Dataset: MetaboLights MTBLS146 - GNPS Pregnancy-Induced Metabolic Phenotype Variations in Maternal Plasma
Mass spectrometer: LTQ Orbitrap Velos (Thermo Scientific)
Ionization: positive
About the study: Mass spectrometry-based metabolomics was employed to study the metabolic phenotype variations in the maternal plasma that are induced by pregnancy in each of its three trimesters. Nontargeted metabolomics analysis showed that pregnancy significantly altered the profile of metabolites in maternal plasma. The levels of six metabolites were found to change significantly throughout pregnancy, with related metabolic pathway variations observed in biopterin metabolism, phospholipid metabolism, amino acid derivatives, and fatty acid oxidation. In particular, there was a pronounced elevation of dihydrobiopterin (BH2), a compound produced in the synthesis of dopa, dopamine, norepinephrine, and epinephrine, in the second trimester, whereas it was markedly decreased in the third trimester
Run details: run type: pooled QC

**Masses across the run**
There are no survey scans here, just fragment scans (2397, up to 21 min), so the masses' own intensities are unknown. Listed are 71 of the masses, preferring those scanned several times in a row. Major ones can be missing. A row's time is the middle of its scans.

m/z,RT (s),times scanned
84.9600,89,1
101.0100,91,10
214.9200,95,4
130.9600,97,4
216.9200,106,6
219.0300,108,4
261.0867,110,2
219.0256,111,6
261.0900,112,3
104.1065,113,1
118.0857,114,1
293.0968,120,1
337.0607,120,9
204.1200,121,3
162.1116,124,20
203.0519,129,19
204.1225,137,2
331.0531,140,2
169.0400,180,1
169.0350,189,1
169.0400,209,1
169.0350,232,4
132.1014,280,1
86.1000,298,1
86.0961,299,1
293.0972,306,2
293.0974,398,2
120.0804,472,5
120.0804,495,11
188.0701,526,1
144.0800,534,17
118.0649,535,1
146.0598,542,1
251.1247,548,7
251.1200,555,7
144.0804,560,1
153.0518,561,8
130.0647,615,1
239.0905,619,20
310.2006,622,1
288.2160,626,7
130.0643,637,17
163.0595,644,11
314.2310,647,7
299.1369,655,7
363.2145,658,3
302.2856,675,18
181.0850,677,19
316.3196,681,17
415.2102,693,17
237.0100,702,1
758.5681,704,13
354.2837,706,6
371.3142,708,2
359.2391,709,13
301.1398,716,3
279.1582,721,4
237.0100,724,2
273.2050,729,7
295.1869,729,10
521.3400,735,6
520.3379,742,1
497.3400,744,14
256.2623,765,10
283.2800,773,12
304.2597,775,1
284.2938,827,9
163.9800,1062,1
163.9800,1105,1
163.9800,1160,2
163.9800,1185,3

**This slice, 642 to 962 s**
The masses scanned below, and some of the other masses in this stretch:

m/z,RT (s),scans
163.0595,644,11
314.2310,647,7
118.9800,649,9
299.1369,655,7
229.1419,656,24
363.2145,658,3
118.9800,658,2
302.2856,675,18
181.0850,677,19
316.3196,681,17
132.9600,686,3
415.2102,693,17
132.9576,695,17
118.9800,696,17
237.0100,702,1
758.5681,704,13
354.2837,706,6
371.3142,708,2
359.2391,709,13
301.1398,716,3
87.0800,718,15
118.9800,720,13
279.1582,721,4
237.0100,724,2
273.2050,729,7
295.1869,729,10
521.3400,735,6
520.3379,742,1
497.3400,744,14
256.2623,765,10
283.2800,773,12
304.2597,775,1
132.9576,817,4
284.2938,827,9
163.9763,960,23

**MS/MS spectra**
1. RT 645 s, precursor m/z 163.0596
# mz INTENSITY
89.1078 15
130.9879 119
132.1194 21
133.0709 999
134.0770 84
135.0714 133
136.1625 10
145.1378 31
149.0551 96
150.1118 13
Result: Tentative composition C6H11O5+. This scan alone may not settle the call. Some main peaks are unassigned, so the spectrum may be mixed.

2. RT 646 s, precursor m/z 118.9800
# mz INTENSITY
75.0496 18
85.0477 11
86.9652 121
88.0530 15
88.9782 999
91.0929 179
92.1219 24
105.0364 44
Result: Likely inorganic or metal-containing ion. This scan alone may not settle the call.

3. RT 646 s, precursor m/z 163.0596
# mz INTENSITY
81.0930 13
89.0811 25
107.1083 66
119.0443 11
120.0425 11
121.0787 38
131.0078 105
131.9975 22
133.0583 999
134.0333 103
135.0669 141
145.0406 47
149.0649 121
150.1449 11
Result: Tentative composition C6H11O5+. This scan alone may not settle the call. Some main peaks are unassigned, so the spectrum may be mixed.

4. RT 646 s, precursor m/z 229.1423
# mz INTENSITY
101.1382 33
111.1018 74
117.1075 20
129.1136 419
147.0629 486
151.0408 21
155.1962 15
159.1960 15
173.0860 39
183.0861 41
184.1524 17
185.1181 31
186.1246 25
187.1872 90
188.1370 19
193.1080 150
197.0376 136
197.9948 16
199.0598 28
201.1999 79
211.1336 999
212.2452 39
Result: C12H21O4+; most likely C12H20O4 as [M+H]+. No structure assigned.

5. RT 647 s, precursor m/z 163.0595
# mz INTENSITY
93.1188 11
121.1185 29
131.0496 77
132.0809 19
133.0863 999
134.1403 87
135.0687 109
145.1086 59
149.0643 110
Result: Tentative composition C6H11O5+. This scan alone may not settle the call. Some main peaks are unassigned, so the spectrum may be mixed.

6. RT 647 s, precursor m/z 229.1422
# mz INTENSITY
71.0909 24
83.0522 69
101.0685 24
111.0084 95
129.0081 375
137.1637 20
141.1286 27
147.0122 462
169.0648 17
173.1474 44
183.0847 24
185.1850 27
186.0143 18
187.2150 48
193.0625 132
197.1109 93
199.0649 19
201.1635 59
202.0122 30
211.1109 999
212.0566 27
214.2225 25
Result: Ion formula C12H21O4+; adduct and structure open. This scan alone may not settle the call. Some main peaks are unassigned, so the spectrum may be mixed.

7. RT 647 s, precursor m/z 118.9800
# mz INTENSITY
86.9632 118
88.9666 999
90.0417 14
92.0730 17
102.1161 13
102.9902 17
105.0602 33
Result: Likely inorganic or metal-containing ion. This scan alone may not settle the call.

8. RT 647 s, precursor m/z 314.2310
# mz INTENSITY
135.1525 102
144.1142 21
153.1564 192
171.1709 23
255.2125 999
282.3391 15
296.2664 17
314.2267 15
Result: Tentative composition C17H32NO4+. This scan alone may not settle the call. Some main peaks are unassigned, so the spectrum may be mixed.

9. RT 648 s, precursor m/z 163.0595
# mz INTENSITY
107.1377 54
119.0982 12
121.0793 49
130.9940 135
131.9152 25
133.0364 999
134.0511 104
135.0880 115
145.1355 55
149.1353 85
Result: Tentative composition C6H11O5+. This scan alone may not settle the call. Some main peaks are unassigned, so the spectrum may be mixed.

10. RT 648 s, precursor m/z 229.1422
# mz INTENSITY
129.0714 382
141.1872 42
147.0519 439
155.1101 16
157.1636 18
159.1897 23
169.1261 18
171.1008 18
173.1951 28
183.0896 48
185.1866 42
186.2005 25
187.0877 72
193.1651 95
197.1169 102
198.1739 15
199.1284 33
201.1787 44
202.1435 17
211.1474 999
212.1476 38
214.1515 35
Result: Tentative composition C12H21O4+. This scan alone may not settle the call. Some main peaks are unassigned, so the spectrum may be mixed.

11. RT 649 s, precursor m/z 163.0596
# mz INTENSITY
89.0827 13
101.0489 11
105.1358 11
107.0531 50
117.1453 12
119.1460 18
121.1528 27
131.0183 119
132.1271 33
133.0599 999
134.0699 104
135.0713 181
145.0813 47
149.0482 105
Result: Tentative composition C6H11O5+. This scan alone may not settle the call. Some main peaks are unassigned, so the spectrum may be mixed.

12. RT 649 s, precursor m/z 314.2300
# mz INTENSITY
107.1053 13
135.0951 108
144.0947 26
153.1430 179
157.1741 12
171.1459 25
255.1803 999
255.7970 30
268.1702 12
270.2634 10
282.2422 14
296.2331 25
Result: Tentative composition C17H32NO4+. This scan alone may not settle the call. Some main peaks are unassigned, so the spectrum may be mixed.

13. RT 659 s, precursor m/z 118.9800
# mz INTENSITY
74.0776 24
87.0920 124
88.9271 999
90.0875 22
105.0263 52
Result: Likely inorganic or metal-containing ion. This scan alone may not settle the call.

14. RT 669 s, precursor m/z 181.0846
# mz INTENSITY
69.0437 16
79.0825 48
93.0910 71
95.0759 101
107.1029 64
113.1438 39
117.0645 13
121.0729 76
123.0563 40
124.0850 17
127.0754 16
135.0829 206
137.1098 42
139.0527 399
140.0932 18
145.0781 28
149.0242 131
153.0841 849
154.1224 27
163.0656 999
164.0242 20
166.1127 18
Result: Tentative composition C10H13O3+. This scan alone may not settle the call. Some main peaks are unassigned, so the spectrum may be mixed.

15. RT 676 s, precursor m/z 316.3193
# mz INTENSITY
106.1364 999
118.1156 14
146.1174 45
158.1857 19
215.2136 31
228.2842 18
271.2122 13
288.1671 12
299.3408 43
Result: Tentative composition C19H42NO2+. This scan alone may not settle the call. Some main peaks are unassigned, so the spectrum may be mixed.

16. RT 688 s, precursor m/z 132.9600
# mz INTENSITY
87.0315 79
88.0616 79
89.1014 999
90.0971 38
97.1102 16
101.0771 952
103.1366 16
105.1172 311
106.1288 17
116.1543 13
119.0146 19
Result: Likely inorganic or metal-containing ion. This scan alone may not settle the call.

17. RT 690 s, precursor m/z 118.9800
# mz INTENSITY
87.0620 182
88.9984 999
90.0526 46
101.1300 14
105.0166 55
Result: Likely inorganic or metal-containing ion. This scan alone may not settle the call.

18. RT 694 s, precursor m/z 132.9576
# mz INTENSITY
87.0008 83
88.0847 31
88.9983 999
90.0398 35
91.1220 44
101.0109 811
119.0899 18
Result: Likely inorganic or metal-containing ion. This scan alone may not settle the call.

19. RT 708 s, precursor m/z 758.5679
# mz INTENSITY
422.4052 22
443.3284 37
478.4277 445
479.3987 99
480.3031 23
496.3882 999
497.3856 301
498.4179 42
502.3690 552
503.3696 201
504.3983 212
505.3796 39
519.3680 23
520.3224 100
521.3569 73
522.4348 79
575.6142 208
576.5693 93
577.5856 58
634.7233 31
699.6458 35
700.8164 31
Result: Tentative composition C42H81NO8P+. This scan alone may not settle the call.

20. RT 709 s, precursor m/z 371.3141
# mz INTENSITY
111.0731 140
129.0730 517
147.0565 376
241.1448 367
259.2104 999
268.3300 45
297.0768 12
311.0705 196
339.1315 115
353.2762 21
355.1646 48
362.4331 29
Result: Tentative composition C22H43O4+. This scan alone may not settle the call. Some main peaks are unassigned, so the spectrum may be mixed.

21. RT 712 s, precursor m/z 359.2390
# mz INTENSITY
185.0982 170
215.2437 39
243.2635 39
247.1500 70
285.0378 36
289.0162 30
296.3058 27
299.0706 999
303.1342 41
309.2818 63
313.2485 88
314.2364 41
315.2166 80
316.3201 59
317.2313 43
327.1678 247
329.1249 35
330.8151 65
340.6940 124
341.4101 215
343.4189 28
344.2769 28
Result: Likely siloxane background ion. This scan alone may not settle the call.

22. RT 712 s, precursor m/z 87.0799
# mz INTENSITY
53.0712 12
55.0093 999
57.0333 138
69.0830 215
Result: Tentative composition C5H11O+. This scan alone may not settle the call. Some main peaks are unassigned, so the spectrum may be mixed.

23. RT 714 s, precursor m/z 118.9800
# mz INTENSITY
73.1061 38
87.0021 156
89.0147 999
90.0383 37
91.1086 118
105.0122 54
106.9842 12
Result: Likely inorganic or metal-containing ion. This scan alone may not settle the call.

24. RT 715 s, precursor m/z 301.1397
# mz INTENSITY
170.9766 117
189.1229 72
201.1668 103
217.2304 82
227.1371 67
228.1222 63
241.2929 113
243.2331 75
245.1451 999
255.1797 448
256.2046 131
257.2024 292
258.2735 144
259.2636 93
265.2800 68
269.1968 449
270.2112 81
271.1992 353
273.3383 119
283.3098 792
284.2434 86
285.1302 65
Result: Tentative composition C16H22NaO4+. Another ion of the same compound would help confirm this. Some main peaks are unassigned, so the spectrum may be mixed.

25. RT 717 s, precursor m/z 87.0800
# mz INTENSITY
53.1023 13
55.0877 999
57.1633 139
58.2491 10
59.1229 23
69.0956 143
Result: Ion formula C5H11O+; adduct and structure open. This scan alone may not settle the call. Some main peaks are unassigned, so the spectrum may be mixed.

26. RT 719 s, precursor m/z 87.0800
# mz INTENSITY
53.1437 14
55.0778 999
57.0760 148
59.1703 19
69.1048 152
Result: Tentative composition C5H11O+. This scan alone may not settle the call. Some main peaks are unassigned, so the spectrum may be mixed.

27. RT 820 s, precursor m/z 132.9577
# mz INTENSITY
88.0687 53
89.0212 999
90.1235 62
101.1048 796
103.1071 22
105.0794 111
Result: Likely inorganic or metal-containing ion. This scan alone may not settle the call.

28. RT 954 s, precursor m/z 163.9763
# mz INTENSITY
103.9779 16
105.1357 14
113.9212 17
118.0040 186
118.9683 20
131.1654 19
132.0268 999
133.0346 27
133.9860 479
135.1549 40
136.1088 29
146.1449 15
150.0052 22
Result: Likely inorganic or metal-containing ion. This scan alone may not settle the call.

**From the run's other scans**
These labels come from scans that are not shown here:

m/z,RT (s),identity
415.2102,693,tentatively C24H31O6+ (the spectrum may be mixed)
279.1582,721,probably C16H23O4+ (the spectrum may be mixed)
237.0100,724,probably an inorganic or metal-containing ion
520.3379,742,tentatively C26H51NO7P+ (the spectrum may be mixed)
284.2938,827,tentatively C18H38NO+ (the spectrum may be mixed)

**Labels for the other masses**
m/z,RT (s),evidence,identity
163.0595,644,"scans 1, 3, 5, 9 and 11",tentatively C6H11O5+ (the spectrum may be mixed)
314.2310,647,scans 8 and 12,tentatively C17H32NO4+ (the spectrum may be mixed)
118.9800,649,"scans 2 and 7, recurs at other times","probably an inorganic or metal-containing ion (perhaps background, or a peak's tail)"
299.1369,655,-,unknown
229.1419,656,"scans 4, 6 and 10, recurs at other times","probably C12H20O4 [M+H]+ (perhaps background, or a peak's tail)"
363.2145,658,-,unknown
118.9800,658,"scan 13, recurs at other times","probably an inorganic or metal-containing ion (perhaps background, or a peak's tail)"
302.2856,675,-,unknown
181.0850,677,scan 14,tentatively C10H13O3+ (the spectrum may be mixed)
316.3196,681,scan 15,tentatively C19H42NO2+ (the spectrum may be mixed)
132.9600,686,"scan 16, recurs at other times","probably an inorganic or metal-containing ion (perhaps background, or a peak's tail)"
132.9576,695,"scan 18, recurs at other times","probably an inorganic or metal-containing ion (perhaps background, or a peak's tail)"
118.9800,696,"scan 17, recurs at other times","probably an inorganic or metal-containing ion (perhaps background, or a peak's tail)"
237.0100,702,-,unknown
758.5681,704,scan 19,tentatively C42H81NO8P+
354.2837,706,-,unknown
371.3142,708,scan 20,tentatively C22H43O4+ (the spectrum may be mixed)
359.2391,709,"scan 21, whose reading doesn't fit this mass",unknown
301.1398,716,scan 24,tentatively C16H22NaO4+ (the spectrum may be mixed)
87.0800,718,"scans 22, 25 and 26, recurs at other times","tentatively C5H11O+ (the spectrum may be mixed) (perhaps background, or a peak's tail)"
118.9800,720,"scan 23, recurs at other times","probably an inorganic or metal-containing ion (perhaps background, or a peak's tail)"
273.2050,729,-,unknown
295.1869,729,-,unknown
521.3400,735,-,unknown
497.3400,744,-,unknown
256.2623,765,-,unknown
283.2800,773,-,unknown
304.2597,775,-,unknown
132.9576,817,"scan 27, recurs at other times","probably an inorganic or metal-containing ion (perhaps background, or a peak's tail)"
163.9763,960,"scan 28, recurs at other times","probably an inorganic or metal-containing ion (perhaps background, or a peak's tail)"